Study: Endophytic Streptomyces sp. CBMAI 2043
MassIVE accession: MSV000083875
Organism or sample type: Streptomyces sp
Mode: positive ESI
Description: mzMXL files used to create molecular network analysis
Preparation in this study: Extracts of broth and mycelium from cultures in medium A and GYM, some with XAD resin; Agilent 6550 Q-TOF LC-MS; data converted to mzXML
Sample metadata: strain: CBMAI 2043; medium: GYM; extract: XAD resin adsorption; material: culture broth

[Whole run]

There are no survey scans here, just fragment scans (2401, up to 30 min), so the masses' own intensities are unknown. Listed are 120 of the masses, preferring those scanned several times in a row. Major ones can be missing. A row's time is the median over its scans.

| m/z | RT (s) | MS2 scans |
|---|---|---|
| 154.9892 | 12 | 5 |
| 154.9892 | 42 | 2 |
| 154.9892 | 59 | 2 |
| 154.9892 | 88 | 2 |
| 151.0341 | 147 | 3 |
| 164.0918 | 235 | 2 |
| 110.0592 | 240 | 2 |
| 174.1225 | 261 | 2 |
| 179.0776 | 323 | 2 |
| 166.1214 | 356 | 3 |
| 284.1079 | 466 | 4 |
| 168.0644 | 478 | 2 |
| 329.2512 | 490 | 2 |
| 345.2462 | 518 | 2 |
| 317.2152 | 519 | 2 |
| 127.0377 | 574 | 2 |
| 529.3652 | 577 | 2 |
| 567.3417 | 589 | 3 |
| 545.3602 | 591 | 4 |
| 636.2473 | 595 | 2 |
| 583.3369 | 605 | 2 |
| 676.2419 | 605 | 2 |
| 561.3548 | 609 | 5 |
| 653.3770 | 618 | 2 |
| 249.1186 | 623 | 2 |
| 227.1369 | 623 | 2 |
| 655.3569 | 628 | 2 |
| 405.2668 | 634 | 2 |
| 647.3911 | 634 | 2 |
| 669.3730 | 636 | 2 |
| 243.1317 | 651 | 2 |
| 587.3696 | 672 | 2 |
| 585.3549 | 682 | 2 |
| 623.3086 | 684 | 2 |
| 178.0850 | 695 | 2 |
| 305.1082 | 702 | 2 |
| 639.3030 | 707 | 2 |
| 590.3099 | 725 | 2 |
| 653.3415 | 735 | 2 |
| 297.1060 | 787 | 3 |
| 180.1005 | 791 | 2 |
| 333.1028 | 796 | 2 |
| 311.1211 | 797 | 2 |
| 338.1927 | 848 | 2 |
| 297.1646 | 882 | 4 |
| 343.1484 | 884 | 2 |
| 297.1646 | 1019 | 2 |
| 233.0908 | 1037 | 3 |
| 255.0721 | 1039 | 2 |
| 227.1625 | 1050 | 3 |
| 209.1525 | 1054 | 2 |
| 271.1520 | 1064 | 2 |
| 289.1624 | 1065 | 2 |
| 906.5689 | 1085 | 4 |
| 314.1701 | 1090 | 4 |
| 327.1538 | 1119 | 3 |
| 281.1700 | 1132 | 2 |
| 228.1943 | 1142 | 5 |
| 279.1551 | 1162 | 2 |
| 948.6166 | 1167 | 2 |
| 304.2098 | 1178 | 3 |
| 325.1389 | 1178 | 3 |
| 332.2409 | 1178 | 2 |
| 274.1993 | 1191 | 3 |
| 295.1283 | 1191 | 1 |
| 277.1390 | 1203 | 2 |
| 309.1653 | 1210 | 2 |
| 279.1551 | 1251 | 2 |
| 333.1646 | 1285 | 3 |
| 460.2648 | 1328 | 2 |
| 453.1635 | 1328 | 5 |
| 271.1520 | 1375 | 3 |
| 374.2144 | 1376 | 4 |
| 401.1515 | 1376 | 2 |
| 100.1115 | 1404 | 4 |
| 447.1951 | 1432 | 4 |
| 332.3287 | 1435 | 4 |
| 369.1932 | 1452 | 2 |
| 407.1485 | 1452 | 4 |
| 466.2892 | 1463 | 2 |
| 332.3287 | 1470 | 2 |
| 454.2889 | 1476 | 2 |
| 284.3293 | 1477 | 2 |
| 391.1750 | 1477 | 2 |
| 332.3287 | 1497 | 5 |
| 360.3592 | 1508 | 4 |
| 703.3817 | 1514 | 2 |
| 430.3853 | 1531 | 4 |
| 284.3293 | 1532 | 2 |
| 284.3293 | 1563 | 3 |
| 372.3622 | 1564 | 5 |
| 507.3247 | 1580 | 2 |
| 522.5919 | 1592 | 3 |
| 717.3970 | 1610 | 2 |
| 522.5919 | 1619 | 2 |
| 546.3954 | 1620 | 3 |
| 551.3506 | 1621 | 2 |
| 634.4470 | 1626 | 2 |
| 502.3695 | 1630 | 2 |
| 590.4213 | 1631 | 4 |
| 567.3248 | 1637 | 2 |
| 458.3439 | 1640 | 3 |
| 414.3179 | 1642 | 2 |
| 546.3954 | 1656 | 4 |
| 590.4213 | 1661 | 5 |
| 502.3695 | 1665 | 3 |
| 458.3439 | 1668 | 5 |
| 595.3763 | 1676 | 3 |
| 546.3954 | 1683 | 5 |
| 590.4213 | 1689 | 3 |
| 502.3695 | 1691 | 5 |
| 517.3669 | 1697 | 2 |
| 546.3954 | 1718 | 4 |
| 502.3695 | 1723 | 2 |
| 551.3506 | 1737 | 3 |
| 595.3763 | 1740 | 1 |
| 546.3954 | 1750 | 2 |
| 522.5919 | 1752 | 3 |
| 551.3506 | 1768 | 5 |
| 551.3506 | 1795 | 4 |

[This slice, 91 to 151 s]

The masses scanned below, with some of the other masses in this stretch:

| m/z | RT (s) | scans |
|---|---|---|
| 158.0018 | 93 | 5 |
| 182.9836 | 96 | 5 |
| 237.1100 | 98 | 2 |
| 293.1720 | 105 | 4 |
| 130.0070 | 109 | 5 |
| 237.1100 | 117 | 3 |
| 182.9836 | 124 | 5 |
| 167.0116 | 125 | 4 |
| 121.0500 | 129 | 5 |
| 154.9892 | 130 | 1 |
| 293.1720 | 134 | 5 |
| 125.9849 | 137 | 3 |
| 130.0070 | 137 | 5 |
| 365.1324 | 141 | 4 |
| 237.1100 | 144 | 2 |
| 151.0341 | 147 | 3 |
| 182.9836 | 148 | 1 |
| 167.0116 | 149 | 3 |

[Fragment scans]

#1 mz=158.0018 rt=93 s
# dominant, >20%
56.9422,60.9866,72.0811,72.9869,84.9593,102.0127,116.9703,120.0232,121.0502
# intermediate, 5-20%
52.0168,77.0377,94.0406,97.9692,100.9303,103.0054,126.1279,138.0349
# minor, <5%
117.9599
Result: No annotation.

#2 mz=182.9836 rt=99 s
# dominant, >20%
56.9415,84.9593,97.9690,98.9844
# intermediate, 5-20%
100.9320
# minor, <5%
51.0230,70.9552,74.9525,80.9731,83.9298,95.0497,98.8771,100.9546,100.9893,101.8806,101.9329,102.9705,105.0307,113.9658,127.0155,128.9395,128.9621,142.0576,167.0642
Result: Likely inorganic or metal-containing ion. Confidence 0.80.

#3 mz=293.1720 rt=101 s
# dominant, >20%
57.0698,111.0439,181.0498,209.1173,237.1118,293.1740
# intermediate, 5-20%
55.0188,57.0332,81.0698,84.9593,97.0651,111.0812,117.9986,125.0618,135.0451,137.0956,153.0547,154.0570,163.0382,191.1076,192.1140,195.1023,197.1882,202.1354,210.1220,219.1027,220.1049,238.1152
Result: Neutral losses: C4H8 to 237.1118. Ranked ion formulas (unconfirmed): C17H25O4+, score 0.75. The first would be C17H24O4 as [M+H]+. If C17H25O4+: fragment formulas: 237.1118 C13H17O4+, 209.1173 C12H17O3+, 181.0498 C9H9O4+, 57.0698 C4H9+. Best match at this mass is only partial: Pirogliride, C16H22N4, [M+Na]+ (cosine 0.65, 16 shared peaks).

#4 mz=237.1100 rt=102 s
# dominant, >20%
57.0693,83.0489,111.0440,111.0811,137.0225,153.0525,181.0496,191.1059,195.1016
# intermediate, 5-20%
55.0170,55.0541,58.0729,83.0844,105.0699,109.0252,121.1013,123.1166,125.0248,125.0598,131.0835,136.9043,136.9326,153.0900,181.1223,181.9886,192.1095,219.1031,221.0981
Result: Fragments: 191.1059 C12H15O2+, 111.0440 C6H7O2+, 57.0693 C4H9+. The ion is C13H17O4+. Confidence 0.99.
Ranked candidates for C13H16O4 [M+H]+:
  COc1cc2c(cc1OC)C(=O)CC(C)(C)O2 (0.10)
  something else (0.90)

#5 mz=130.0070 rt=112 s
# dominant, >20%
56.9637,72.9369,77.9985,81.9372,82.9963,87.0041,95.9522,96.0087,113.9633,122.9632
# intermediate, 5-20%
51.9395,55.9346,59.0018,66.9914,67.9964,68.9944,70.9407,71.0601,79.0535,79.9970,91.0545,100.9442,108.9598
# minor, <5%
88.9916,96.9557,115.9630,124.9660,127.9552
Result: Probably not a sample metabolite as such: iron adduct ion, FeC4H10O+. Confidence 0.97.

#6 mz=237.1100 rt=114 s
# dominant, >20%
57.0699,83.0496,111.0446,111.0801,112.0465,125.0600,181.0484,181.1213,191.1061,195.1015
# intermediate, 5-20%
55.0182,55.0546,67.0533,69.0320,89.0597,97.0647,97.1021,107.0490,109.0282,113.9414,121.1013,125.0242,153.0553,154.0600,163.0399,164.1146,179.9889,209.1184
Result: Fragments: 111.0446 C6H7O2+, 57.0699 C4H9+. The ion is C13H17O4+. Confidence 0.98.

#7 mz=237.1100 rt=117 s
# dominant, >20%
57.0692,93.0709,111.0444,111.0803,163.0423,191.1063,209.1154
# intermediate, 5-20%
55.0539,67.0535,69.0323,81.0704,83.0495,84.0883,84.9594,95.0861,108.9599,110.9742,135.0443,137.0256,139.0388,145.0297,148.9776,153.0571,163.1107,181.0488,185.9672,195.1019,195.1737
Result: Assigned product ions: 111.0444 C6H7O2+, 57.0692 C4H9+. The ion is C13H17O4+. Confidence 0.98.

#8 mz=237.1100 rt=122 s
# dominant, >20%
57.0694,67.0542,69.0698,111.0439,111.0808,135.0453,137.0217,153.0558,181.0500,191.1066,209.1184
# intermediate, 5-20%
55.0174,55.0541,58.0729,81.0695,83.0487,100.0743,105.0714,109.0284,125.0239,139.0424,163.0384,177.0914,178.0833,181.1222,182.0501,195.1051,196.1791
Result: Assigned ions: 209.1184 C12H17O3+, 191.1066 C12H15O2+, 181.0500 C9H9O4+, 111.0439 C6H7O2+, 67.0542 C5H7+, 57.0694 C4H9+. The ion is C13H17O4+. Confidence 0.99.

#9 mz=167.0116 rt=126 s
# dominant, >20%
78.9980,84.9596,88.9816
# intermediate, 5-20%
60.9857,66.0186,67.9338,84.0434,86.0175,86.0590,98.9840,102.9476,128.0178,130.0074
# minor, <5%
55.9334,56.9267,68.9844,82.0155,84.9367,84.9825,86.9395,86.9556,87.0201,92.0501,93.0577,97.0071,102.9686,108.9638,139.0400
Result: Likely inorganic or metal-containing ion. Confidence 0.80.

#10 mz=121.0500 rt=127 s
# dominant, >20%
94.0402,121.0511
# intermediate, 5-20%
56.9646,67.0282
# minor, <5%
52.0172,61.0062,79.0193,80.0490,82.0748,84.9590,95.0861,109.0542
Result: Neutral losses: HCN to 94.0402. C5H5N4+; most likely C5H4N4 as [M+H]+. No structure assigned. This spectrum alone may not be enough to confirm it. Confidence 0.70.
Ranked candidates for C5H4N4 [M+H]+:
  Purine, c1ncc2nc[nH]c2n1 (0.51)
  something else (0.49)

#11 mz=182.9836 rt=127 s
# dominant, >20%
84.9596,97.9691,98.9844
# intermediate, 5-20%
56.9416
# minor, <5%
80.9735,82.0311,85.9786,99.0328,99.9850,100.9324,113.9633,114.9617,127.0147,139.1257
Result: Likely inorganic or metal-containing ion. Confidence 0.80.

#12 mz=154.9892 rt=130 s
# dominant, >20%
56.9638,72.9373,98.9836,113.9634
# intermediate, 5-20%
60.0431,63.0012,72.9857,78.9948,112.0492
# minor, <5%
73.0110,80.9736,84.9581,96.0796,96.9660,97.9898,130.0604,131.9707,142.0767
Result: Likely inorganic or metal-containing ion. Confidence 0.80.

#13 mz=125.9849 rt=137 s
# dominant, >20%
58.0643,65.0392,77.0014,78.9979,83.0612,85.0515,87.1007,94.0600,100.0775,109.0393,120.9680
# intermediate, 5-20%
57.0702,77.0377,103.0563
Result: Not annotated.

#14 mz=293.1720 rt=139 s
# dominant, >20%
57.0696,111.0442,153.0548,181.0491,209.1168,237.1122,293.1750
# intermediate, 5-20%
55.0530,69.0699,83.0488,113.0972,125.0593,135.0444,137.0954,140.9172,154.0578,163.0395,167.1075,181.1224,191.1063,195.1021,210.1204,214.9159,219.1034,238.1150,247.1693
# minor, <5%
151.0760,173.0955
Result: Fragment formulas: 237.1122 C13H17O4+, 57.0696 C4H9+. Formula C17H24O4 ([M+H]+), rings plus double bonds: 6. No structure assigned.

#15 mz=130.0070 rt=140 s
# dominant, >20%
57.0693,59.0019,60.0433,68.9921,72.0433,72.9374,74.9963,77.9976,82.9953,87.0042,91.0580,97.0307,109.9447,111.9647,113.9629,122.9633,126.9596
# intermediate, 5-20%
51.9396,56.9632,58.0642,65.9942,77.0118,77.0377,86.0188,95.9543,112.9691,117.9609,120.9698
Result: Probably not a sample metabolite as such: iron adduct ion, FeC4H10O+. A better scan would help confirm this. Confidence 0.95.

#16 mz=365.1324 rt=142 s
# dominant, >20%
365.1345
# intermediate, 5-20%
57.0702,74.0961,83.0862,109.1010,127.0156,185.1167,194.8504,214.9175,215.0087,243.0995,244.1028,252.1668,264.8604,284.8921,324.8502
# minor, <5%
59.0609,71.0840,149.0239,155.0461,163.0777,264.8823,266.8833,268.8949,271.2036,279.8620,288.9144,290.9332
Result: Assigned ions: 243.0995 C13H16NaO3+, 185.1167 C10H17O3+, 127.0156 C7H4NaO+, 109.1010 C8H13+, 83.0862 C6H11+, 57.0702 C4H9+. Tentative composition C20H22NaO5+.

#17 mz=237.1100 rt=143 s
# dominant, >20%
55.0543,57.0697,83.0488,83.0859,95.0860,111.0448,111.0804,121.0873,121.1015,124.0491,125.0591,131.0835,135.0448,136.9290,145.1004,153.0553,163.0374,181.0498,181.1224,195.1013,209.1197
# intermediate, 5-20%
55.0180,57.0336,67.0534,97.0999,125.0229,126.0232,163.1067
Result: Neutral losses: C2H2O to 195.1013, C4H8 to 181.0498. Peaks explained: 125.0591 C7H9O2+, 111.0448 C6H7O2+, 57.0697 C4H9+, 55.0543 C4H7+. C13H17O4+; most likely C13H16O4 as [M+H]+. No structure assigned. Confidence 0.88.

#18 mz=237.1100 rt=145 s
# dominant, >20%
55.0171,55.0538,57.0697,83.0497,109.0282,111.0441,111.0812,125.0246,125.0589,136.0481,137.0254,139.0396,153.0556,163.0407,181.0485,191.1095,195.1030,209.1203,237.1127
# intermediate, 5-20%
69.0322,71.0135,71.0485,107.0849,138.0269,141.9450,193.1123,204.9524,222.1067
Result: Fragments: 111.0441 C6H7O2+, 57.0697 C4H9+. The ion is C13H17O4+. Confidence 0.98.
Ranked candidates for C13H16O4 [M+H]+:
  COc1cc2c(cc1OC)C(=O)CC(C)(C)O2 (0.38)
  2-ethyl-5,7-dimethoxy-2,3-dihydrochromen-4-one, CCC1CC(=O)c2c(OC)cc(OC)cc2O1 (0.09)
  (4-formyl-2-methoxyphenyl) pentanoate, CCCCC(=O)Oc1ccc(C=O)cc1OC (0.05)
  something else (0.48)

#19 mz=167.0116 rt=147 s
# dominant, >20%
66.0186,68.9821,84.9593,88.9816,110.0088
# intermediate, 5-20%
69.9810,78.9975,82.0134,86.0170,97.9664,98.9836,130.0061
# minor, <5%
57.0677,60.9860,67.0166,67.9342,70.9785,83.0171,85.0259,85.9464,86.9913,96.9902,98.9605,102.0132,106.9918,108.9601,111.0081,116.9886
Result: Likely inorganic or metal-containing ion. A better scan would help confirm this. Confidence 0.78.

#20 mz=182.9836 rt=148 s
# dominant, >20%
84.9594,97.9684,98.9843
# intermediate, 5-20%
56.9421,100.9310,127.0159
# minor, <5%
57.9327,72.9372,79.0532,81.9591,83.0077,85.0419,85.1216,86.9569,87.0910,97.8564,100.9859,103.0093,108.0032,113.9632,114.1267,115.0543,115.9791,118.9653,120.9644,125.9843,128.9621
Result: Likely inorganic or metal-containing ion. Confidence 0.80.

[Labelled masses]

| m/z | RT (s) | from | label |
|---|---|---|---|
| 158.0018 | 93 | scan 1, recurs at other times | no label (perhaps background, or a peak's tail) |
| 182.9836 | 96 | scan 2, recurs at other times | probably an inorganic or metal-containing ion (perhaps background, or a peak's tail) |
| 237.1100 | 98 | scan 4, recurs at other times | C13H17O4+ (perhaps background, or a peak's tail) |
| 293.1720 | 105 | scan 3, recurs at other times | no label (perhaps background, or a peak's tail) |
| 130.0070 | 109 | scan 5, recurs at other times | probably an iron adduct ion (perhaps background, or a peak's tail) |
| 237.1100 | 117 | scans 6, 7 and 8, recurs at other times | C13H17O4+ (perhaps background, or a peak's tail) |
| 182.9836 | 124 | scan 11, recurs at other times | probably an inorganic or metal-containing ion (perhaps background, or a peak's tail) |
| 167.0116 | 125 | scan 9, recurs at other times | probably an inorganic or metal-containing ion (perhaps background, or a peak's tail) |
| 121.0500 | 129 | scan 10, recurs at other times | probably C5H4N4 [M+H]+ (perhaps background, or a peak's tail) |
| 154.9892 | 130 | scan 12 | probably an inorganic or metal-containing ion |
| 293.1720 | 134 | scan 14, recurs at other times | probably C17H24O4 [M+H]+ (perhaps background, or a peak's tail) |
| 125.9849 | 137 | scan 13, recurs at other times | no label (perhaps background, or a peak's tail) |
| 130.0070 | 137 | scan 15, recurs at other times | probably an iron adduct ion (perhaps background, or a peak's tail) |
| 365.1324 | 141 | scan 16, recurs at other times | tentatively C20H22NaO5+ (perhaps background, or a peak's tail) |
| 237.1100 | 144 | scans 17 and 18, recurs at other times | probably C13H16O4 [M+H]+ (perhaps background, or a peak's tail) |
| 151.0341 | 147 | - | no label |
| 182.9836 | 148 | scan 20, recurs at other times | probably an inorganic or metal-containing ion (perhaps background, or a peak's tail) |
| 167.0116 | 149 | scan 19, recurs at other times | probably an inorganic or metal-containing ion (perhaps background, or a peak's tail) |